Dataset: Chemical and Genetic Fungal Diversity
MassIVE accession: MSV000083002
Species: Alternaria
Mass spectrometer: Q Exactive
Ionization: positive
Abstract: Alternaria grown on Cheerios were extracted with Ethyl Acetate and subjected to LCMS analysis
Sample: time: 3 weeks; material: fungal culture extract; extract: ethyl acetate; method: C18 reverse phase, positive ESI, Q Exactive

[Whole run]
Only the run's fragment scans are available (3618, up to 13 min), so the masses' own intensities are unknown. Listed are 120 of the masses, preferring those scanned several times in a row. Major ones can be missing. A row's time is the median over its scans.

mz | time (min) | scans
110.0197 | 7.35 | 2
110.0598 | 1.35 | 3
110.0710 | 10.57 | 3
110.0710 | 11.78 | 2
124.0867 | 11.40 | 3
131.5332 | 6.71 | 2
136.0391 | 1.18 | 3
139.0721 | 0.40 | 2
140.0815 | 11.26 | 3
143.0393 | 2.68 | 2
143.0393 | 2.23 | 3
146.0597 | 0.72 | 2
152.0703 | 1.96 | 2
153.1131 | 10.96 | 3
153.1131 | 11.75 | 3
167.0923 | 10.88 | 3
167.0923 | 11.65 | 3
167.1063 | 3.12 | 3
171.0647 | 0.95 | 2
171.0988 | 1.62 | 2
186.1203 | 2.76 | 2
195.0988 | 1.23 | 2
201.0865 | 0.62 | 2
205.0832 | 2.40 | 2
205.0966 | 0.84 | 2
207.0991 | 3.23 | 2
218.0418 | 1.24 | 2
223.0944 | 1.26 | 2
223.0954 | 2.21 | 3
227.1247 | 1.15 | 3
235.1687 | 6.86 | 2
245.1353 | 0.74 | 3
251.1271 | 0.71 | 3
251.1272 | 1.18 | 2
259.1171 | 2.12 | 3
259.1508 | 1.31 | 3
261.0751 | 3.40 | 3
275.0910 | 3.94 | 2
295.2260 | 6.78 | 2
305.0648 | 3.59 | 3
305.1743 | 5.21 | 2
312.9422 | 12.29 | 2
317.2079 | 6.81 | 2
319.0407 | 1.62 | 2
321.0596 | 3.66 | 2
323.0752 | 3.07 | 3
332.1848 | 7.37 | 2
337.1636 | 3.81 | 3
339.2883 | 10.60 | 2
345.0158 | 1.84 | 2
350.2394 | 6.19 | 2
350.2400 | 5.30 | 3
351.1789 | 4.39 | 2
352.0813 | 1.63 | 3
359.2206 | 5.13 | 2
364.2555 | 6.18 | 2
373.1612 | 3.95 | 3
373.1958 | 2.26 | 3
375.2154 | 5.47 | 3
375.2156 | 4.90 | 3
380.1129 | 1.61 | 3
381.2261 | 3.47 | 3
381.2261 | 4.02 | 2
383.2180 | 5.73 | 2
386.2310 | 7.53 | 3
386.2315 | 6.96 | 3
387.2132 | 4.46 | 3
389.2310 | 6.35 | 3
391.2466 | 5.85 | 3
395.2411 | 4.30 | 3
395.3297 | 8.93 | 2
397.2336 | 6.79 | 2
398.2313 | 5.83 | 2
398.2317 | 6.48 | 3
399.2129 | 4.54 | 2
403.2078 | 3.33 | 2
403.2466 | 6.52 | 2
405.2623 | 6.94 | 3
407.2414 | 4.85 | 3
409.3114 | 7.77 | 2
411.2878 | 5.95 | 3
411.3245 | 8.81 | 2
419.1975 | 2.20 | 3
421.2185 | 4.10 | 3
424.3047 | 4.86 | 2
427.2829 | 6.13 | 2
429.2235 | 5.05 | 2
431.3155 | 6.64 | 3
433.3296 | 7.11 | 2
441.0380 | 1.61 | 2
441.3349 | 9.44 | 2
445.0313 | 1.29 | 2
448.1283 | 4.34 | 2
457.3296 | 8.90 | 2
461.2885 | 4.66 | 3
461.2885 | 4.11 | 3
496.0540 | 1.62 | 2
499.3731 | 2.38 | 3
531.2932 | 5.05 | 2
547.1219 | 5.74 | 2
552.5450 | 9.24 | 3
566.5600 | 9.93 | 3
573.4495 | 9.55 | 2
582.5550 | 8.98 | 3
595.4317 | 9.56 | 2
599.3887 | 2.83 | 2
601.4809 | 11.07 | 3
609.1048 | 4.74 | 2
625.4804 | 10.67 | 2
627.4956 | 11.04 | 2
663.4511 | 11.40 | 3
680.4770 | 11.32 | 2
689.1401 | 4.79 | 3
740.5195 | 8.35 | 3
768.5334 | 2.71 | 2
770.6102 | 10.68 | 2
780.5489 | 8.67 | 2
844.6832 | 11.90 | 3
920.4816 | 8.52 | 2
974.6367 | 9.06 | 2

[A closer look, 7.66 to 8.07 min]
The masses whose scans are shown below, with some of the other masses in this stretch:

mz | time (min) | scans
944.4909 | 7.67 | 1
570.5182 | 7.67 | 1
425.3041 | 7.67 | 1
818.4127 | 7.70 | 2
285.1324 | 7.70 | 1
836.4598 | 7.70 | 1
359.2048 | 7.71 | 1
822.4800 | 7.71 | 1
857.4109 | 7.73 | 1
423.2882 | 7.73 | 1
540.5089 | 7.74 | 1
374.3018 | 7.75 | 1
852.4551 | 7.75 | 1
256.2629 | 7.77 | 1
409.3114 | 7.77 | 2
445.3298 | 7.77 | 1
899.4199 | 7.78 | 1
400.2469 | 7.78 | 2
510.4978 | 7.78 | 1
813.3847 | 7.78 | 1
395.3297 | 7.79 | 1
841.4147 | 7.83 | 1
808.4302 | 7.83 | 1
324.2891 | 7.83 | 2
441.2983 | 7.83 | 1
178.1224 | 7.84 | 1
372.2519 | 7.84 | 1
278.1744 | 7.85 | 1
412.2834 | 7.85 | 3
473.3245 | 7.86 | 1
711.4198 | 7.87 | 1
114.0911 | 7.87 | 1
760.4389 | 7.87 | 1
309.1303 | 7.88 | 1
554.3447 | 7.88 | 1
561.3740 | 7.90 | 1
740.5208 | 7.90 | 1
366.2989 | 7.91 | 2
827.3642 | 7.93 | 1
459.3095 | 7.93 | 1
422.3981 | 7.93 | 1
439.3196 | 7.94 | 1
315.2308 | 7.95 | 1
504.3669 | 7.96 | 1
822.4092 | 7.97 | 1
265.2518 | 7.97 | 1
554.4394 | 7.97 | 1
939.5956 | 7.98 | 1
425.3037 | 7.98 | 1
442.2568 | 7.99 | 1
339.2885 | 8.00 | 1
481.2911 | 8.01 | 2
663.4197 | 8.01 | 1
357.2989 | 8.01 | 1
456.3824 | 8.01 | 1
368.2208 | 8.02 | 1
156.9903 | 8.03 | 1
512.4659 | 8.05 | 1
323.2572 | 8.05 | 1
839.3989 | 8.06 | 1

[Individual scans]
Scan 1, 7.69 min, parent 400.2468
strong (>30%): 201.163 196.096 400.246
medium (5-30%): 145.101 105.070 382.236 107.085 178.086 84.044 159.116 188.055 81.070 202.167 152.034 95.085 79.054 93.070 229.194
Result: [M+H]+ of C24H33NO4. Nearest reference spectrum Altersetin, CC=CC=CC1C=CC2CC(C)CCC2C1(C)C(O)=C1C(=O)C(C(C)O)N=C1O; the fit is partial, so an isomer is as likely. Ambiguous: CC=CC=CC1C=CC2CC(C)CCC2C1(C)C(=O)c1c(O)[nH]c(C(C)O)c1O fits too. (Organoheterocyclic compounds > Pyrrolines).
Annotated peaks: 400.246 C24H34NO4+ (precursor) | 382.236 C24H32NO3+ | 201.163 C15H21+ | 196.096 C10H14NO3+ | 178.086 C10H12NO2+ | 159.116 C12H15+ | 152.034 C7H6NO3+ | 145.101 C11H13+ | 107.085 C8H11+ | 105.070 C8H9+ | 95.085 C7H11+ | 93.070 C7H9+ | 84.044 C4H6NO+ | 81.070 C6H9+ | 79.054 C6H7+

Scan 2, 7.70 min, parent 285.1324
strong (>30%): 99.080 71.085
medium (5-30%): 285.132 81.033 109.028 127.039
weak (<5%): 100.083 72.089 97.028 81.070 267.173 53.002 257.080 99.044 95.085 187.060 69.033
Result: Best ion formula, uncertain: C14H21O6+. Confidence 0.82.
Annotated peaks: 285.132 C14H21O6+ (precursor) | 127.039 C6H7O3+ | 109.028 C6H5O2+ | 99.080 C6H11O+ | 81.033 C5H5O+ | 71.085 C5H11+

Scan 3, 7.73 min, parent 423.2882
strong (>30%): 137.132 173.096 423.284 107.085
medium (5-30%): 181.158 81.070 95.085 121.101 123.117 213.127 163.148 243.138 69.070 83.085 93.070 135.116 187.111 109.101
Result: Best ion formula, uncertain: C28H39O3+. Confidence 0.81.
Annotated peaks: 423.284 C28H39O3+ (precursor) | 243.138 C16H19O2+ | 213.127 C15H17O+ | 187.111 C13H15O+ | 181.158 C12H21O+ | 173.096 C12H13O+ | 163.148 C12H19+ | 137.132 C10H17+ | 135.116 C10H15+ | 123.117 C9H15+ | 109.101 C8H13+ | 107.085 C8H11+ | 95.085 C7H11+ | 93.070 C7H9+ | 83.085 C6H11+ | 81.070 C6H9+ | 69.070 C5H9+

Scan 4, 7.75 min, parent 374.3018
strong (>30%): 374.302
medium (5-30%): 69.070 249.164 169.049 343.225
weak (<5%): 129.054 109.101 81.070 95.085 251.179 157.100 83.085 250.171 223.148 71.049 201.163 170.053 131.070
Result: The ion is C22H41NNaO2+. Another ion of the same compound would help confirm this. Confidence 0.98.
Annotated peaks: 374.302 C22H41NNaO2+ (precursor) | 201.163 C15H21+ | 157.100 C12H13+ | 109.101 C8H13+ | 95.085 C7H11+ | 83.085 C6H11+ | 81.070 C6H9+ | 71.049 C4H7O+ | 69.070 C5H9+

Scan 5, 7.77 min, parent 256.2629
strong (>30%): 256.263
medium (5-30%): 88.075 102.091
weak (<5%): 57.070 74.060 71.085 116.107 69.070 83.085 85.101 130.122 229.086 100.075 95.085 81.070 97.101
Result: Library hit: Palmitamide; C16H33NO; [M+H]+; CCCCCCCCCCCCCCCC(N)=O. Branching and double-bond position are not determined by this spectrum. Compound class: Lipids and lipid-like molecules > Fatty Acyls.
Annotated peaks: 256.263 C16H34NO+ (precursor) | 130.122 C7H16NO+ | 116.107 C6H14NO+ | 102.091 C5H12NO+ | 100.075 C5H10NO+ | 97.101 C7H13+ | 95.085 C7H11+ | 88.075 C4H10NO+ | 85.101 C6H13+ | 83.085 C6H11+ | 81.070 C6H9+ | 74.060 C3H8NO+ | 71.085 C5H11+ | 69.070 C5H9+ | 57.070 C4H9+

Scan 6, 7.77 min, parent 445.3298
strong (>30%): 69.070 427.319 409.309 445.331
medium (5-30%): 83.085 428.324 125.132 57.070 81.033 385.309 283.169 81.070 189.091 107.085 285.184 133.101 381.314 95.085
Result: The ion is C28H45O4+. Confidence 1.00.
Annotated peaks: 445.331 C28H45O4+ (precursor) | 427.319 C28H43O3+ | 409.309 C28H41O2+ | 385.309 C26H41O2+ | 381.314 C27H41O+ | 285.184 C19H25O2+ | 189.091 C12H13O2+ | 133.101 C10H13+ | 125.132 C9H17+ | 107.085 C8H11+ | 95.085 C7H11+ | 83.085 C6H11+ | 81.070 C6H9+ | 81.033 C5H5O+ | 69.070 C5H9+ | 57.070 C4H9+

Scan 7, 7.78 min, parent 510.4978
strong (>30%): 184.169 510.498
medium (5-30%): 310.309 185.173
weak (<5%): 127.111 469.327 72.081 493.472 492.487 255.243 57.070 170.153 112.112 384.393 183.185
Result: C31H64N3O2+; most likely C31H63N3O2 as [M+H]+. No structure assigned. Confidence 0.98. Likely class: Fatty Acyls.
Ranked candidates for C31H63N3O2 [M+H]+: CCCCCCCCCCCCCCCC(=O)NCCCCNCCCNC(=O)CCCCCCC (in silico), p=20% | something else, p=80%
Annotated peaks: 510.498 C31H64N3O2+ (precursor) | 310.309 C20H40NO+ | 184.169 C11H22NO+ | 127.111 C8H15O+

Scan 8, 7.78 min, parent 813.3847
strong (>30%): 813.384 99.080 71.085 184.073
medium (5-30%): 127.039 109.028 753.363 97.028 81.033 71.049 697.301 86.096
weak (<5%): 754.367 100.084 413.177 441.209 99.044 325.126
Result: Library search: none. No formula scored well. Losses from the precursor: C2H4O2 to 753.363. By mass alone: 127.039 C6H7O3+, 109.028 C6H5O2+, 99.080 C6H11O+, 97.028 C5H5O2+, 86.096 C5H12N+, 81.033 C5H5O+, 71.085 C5H11+, 71.049 C4H7O+.

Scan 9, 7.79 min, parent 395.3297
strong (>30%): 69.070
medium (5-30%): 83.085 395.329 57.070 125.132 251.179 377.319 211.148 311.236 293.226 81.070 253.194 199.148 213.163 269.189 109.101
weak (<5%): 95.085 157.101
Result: The ion is C28H43O+. Confidence 1.00. Likely class: Steroids and steroid derivatives.
Annotated peaks: 395.329 C28H43O+ (precursor) | 377.319 C28H41+ | 311.236 C22H31O+ | 293.226 C22H29+ | 269.189 C19H25O+ | 253.194 C19H25+ | 251.179 C19H23+ | 213.163 C16H21+ | 211.148 C16H19+ | 199.148 C15H19+ | 157.101 C12H13+ | 125.132 C9H17+ | 109.101 C8H13+ | 95.085 C7H11+ | 83.085 C6H11+ | 81.070 C6H9+ | 69.070 C5H9+ | 57.070 C4H9+

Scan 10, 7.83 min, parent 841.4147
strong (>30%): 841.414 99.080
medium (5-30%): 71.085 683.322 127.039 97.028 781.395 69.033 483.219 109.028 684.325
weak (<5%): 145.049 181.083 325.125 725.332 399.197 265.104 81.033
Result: Best ion formula, uncertain: C40H66NaO17+. Confidence 0.59.
Annotated peaks: 841.414 C40H66NaO17+ (precursor) | 781.395 C38H62NaO15+ | 725.332 C34H54NaO15+ | 683.322 C32H52NaO14+ | 483.219 C22H36NaO10+ | 399.197 C18H32NaO8+ | 325.125 C14H22NaO7+ | 265.104 C12H18NaO5+ | 181.083 C8H14NaO3+ | 145.049 C6H9O4+ | 127.039 C6H7O3+ | 109.028 C6H5O2+ | 99.080 C6H11O+ | 97.028 C5H5O2+ | 81.033 C5H5O+ | 71.085 C5H11+ | 69.033 C4H5O+

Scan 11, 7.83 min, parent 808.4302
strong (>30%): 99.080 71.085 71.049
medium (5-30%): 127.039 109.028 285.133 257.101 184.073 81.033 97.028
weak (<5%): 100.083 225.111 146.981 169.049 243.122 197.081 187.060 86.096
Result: C38H66NO17+; most likely C38H62O17 as [M+NH4]+. No structure assigned. Confidence 0.78.
Annotated peaks: 285.133 C14H21O6+ | 257.101 C12H17O6+ | 127.039 C6H7O3+ | 109.028 C6H5O2+ | 99.080 C6H11O+ | 97.028 C5H5O2+ | 81.033 C5H5O+ | 71.085 C5H11+ | 71.049 C4H7O+

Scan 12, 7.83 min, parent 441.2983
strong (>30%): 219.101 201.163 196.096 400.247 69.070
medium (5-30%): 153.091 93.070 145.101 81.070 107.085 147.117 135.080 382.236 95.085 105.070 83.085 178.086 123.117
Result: The ion is C28H41O4+. This scan alone may not settle the call. Confidence 0.92.
Annotated peaks: 219.101 C13H15O3+ | 201.163 C15H21+ | 153.091 C9H13O2+ | 147.117 C11H15+ | 145.101 C11H13+ | 135.080 C9H11O+ | 123.117 C9H15+ | 107.085 C8H11+ | 105.070 C8H9+ | 95.085 C7H11+ | 93.070 C7H9+ | 83.085 C6H11+ | 81.070 C6H9+ | 69.070 C5H9+

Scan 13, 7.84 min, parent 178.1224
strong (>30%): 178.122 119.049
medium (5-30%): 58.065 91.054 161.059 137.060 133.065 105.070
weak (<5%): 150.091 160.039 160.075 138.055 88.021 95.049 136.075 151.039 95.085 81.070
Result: C11H16NO+; most likely C11H15NO as [M+H]+. No structure assigned. Confidence 0.87.
Annotated peaks: 178.122 C11H16NO+ (precursor) | 150.091 C9H12NO+ | 136.075 C8H10NO+ | 133.065 C9H9O+ | 119.049 C8H7O+ | 105.070 C8H9+ | 95.085 C7H11+ | 95.049 C6H7O+ | 91.054 C7H7+ | 81.070 C6H9+ | 58.065 C3H8N+

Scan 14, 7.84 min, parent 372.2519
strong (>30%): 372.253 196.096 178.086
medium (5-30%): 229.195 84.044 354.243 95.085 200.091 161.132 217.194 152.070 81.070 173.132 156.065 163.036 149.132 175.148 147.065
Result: C23H34NO3+; most likely C23H33NO3 as [M+H]+. No structure assigned. Confidence 0.86.
Annotated peaks: 372.253 C23H34NO3+ (precursor) | 354.243 C23H32NO2+ | 229.195 C17H25+ | 217.194 C16H25+ | 196.096 C10H14NO3+ | 178.086 C10H12NO2+ | 175.148 C13H19+ | 173.132 C13H17+ | 161.132 C12H17+ | 156.065 C7H10NO3+ | 152.070 C8H10NO2+ | 149.132 C11H17+ | 95.085 C7H11+ | 84.044 C4H6NO+ | 81.070 C6H9+

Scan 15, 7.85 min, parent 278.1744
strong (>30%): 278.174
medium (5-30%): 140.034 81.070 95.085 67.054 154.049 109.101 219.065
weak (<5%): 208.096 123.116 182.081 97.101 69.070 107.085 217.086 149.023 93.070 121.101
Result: C16H24NO3+; most likely C16H23NO3 as [M+H]+. No structure assigned. Confidence 0.99.
Ranked candidates for C16H23NO3 [M+H]+: Cordypyridone B, C=CC1(C)CC(C)CC(C)C1c1c(O)ccn(O)c1=O, p=18% | CC1CC(C)C2c3c(ccn(O)c3=O)OC(C)C2(C)C1, p=8% | Asperpyridone A, COn1ccc2c(c1=O)C1C(C)CC(C)CC1C(C)O2, p=4% | Hypocrellutin A, CC1CC(C)C2c3c(ccn(O)c3=O)OC(C)(C1)C2C, p=4% | Methyl pyridoxatin, C=CC1CC(C)CC(C)C1c1c(O)ccn(OC)c1=O, p=3% | something else, p=63%
Annotated peaks: 278.174 C16H24NO3+ (precursor) | 208.096 C11H14NO3+ | 182.081 C9H12NO3+ | 154.049 C7H8NO3+ | 149.023 C8H5O3+ | 140.034 C6H6NO3+ | 123.116 C9H15+ | 109.101 C8H13+ | 107.085 C8H11+ | 97.101 C7H13+ | 95.085 C7H11+ | 93.070 C7H9+ | 81.070 C6H9+ | 69.070 C5H9+ | 67.054 C5H7+

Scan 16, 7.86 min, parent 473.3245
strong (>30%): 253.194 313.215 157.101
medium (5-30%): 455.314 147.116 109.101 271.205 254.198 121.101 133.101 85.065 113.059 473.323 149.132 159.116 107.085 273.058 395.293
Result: The ion is C29H45O5+. Confidence 1.00.
Annotated peaks: 473.323 C29H45O5+ (precursor) | 455.314 C29H43O4+ | 395.293 C27H39O2+ | 313.215 C21H29O2+ | 271.205 C19H27O+ | 253.194 C19H25+ | 159.116 C12H15+ | 157.101 C12H13+ | 149.132 C11H17+ | 147.116 C11H15+ | 133.101 C10H13+ | 113.059 C6H9O2+ | 109.101 C8H13+ | 107.085 C8H11+ | 85.065 C5H9O+

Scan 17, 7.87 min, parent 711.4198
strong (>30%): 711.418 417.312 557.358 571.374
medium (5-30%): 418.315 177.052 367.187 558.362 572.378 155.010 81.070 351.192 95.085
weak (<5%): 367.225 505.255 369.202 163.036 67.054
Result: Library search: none. No formula scored well. By mass alone: 95.085 C7H11+, 81.070 C6H9+.

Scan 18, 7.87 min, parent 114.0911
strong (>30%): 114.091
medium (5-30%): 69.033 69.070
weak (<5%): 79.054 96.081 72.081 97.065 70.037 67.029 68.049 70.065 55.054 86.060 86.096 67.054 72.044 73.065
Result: The ion is C6H12NO+. Confidence 1.00.
Annotated peaks: 114.091 C6H12NO+ (precursor) | 97.065 C6H9O+ | 96.081 C6H10N+ | 86.096 C5H12N+ | 86.060 C4H8NO+ | 79.054 C6H7+ | 72.081 C4H10N+ | 70.065 C4H8N+ | 69.070 C5H9+ | 69.033 C4H5O+ | 68.049 C4H6N+ | 67.054 C5H7+ | 55.054 C4H7+

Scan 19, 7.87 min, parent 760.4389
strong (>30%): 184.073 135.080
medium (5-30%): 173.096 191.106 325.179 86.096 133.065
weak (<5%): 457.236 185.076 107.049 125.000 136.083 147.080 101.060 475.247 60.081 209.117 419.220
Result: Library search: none. No formula scored well. By mass alone: 135.080 C9H11O+, 86.096 C5H12N+.

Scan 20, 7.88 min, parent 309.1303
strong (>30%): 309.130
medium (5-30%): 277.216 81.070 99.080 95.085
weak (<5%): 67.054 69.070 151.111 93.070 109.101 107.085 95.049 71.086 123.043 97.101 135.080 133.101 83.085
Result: Best ion formula, uncertain: C14H22NaO6+. This scan alone may not settle the call. Confidence 0.67.
Annotated peaks: 309.130 C14H22NaO6+ (precursor) | 151.111 C10H15O+ | 135.080 C9H11O+ | 133.101 C10H13+ | 123.043 C7H7O2+ | 109.101 C8H13+ | 107.085 C8H11+ | 99.080 C6H11O+ | 97.101 C7H13+ | 95.085 C7H11+ | 95.049 C6H7O+ | 93.070 C7H9+ | 83.085 C6H11+ | 81.070 C6H9+ | 71.086 C5H11+ | 69.070 C5H9+ | 67.054 C5H7+

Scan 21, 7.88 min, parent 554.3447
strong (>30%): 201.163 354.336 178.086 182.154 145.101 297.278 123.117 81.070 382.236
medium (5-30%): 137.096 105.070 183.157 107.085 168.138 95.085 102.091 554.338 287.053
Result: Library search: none. Formula candidates: C26H53NO9P+ 0.14; C33H48NO6+ 0.12. By mass alone: 168.138 C10H18NO+, 145.101 C11H13+, 137.096 C9H13O+, 123.117 C9H15+, 107.085 C8H11+, 105.070 C8H9+, 102.091 C5H12NO+, 95.085 C7H11+, 81.070 C6H9+.

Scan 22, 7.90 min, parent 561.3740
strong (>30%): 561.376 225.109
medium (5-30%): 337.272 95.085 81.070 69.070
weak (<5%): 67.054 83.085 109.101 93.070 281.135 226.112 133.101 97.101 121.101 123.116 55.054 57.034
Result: Best ion formula, uncertain: C31H54NaO7+.
Annotated peaks: 561.376 C31H54NaO7+ (precursor) | 337.272 C21H37O3+ | 281.135 C13H22NaO5+ | 225.109 C10H18NaO4+ | 109.101 C8H13+ | 95.085 C7H11+ | 93.070 C7H9+ | 83.085 C6H11+ | 81.070 C6H9+ | 69.070 C5H9+ | 67.054 C5H7+

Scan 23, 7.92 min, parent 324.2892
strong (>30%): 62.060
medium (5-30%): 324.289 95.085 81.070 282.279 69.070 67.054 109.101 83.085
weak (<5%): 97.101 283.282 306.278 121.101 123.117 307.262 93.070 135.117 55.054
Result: A weak lead: NAE 18:2, C20H37NO2, [M+H]+. Confidence 0.58.
Annotated peaks: 324.289 C20H38NO2+ (precursor) | 282.279 C18H36NO+ | 109.101 C8H13+ | 97.101 C7H13+ | 95.085 C7H11+ | 83.085 C6H11+ | 81.070 C6H9+ | 69.070 C5H9+ | 67.054 C5H7+ | 62.060 C2H8NO+

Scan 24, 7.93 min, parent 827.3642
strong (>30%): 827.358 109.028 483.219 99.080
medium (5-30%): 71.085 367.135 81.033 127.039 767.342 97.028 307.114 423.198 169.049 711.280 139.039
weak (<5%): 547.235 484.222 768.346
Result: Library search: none. No formula scored well. Losses from the precursor: C2H4O2 to 767.342. By mass alone: 169.049 C8H9O4+, 139.039 C7H7O3+, 127.039 C6H7O3+, 109.028 C6H5O2+, 99.080 C6H11O+, 97.028 C5H5O2+, 81.033 C5H5O+, 71.085 C5H11+.

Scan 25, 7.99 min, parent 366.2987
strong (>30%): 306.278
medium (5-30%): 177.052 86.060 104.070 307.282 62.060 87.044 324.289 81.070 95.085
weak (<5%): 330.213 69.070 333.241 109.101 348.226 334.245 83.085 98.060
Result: C22H40NO3+; most likely C22H39NO3 as [M+H]+. No structure assigned. Confidence 0.81.
Ranked candidates for C22H39NO3 [M+H]+: CCCCCC=CCC=CCCCCCCCC(=O)NCCOC(C)=O (in silico), p=22% | something else, p=78%
Annotated peaks: 324.289 C20H38NO2+ | 306.278 C20H36NO+ | 109.101 C8H13+ | 104.070 C4H10NO2+ | 95.085 C7H11+ | 87.044 C4H7O2+ | 86.060 C4H8NO+ | 81.070 C6H9+ | 69.070 C5H9+ | 62.060 C2H8NO+

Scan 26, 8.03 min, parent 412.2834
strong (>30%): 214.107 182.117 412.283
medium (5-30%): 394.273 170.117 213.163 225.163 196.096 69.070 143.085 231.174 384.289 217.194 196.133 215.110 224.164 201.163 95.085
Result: The ion is C26H38NO3+. Confidence 0.99. Likely class: Prenol lipids.
Annotated peaks: 412.283 C26H38NO3+ (precursor) | 394.273 C26H36NO2+ | 384.289 C25H38NO2+ | 231.174 C16H23O+ | 225.163 C17H21+ | 224.164 C13H22NO2+ | 217.194 C16H25+ | 213.163 C16H21+ | 201.163 C15H21+ | 196.133 C11H18NO2+ | 196.096 C10H14NO3+ | 182.117 C10H16NO2+ | 170.117 C9H16NO2+ | 143.085 C11H11+ | 95.085 C7H11+ | 69.070 C5H9+

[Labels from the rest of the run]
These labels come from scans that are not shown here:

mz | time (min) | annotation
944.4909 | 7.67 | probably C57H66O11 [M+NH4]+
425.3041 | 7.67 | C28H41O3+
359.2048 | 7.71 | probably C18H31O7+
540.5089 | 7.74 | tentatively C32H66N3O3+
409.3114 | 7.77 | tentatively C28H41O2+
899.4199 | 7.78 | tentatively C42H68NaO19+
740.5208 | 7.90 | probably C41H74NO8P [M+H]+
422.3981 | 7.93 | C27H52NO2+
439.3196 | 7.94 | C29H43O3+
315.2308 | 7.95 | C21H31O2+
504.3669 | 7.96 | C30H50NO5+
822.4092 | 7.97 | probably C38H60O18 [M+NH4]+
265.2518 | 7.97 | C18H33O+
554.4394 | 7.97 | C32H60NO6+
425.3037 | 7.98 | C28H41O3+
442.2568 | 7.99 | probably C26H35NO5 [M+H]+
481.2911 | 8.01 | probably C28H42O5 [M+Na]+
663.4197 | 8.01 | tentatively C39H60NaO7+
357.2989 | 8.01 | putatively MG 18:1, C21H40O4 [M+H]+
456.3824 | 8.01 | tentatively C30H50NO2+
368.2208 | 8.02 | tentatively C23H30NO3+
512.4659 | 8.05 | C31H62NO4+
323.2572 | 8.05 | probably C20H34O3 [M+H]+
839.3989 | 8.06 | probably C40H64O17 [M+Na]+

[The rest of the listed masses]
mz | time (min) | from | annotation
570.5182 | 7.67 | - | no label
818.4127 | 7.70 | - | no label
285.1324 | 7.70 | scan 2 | tentatively C14H21O6+
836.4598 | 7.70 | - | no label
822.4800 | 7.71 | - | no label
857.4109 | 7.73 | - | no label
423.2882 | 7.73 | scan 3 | tentatively C28H39O3+
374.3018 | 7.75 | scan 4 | probably C22H41NNaO2+
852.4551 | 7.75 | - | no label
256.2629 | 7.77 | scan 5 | putatively Palmitamide or an isomer, C16H33NO [M+H]+, usually a lab contaminant
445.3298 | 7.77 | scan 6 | C28H45O4+
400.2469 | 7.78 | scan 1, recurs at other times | tentatively Altersetin or an isomer, C24H33NO4 [M+H]+ (perhaps background, or a peak's tail)
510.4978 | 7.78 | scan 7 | probably C31H63N3O2 [M+H]+
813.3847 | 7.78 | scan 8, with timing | probably [M+Na]+ of the molecule that gives 808.4302 (C38H62O17)
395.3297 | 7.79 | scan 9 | C28H43O+
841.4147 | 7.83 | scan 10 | tentatively C40H66NaO17+
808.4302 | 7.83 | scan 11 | probably C38H62O17 [M+NH4]+
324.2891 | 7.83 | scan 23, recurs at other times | tentatively NAE 18:2, C20H37NO2 [M+H]+ (perhaps background, or a peak's tail)
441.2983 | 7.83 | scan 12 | probably C28H41O4+
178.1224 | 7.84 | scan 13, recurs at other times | probably C11H15NO [M+H]+ (perhaps background, or a peak's tail)
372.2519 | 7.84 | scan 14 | probably C23H33NO3 [M+H]+
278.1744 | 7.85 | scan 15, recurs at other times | probably C16H23NO3 [M+H]+ (perhaps background, or a peak's tail)
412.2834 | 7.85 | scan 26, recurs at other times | C26H38NO3+ (perhaps background, or a peak's tail)
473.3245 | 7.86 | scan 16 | C29H45O5+
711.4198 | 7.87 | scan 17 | no label
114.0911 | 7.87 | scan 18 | C6H12NO+
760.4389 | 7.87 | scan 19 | no label
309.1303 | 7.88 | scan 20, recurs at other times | tentatively C14H22NaO6+ (perhaps background, or a peak's tail)
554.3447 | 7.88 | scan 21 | no label
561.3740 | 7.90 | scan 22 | tentatively C31H54NaO7+
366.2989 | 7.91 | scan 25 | probably C22H39NO3 [M+H]+
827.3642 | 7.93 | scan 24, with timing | probably [M+Na]+ of the molecule that gives 822.4092 (C38H60O18)
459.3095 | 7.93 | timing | probably [M+H]+ of the molecule that gives 481.2911 (C28H42O5)
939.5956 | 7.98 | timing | probably [2M+Na]+ of the molecule that gives 481.2911 (C28H42O5)
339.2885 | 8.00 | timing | probably [M+H-H2O]+ of the molecule that gives 357.2989 (putatively MG 18:1)
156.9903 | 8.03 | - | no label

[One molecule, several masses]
- At 7.83 min, 2 masses probably come from one molecule, C38H62O17: 808.4302 [M+NH4]+ and 813.3847 [M+Na]+.
- At 7.97 min, 2 masses probably come from one molecule, C38H60O18: 822.4092 [M+NH4]+ and 827.3642 [M+Na]+.
- At 8.01 min, 3 masses probably come from one molecule, C28H42O5: 481.2911 [M+Na]+, 459.3095 [M+H]+ and 939.5956 [2M+Na]+.
- At 8.01 min, 2 masses probably come from one molecule, putatively MG 18:1 (C21H40O4): 357.2989 [M+H]+ and 339.2885 [M+H-H2O]+.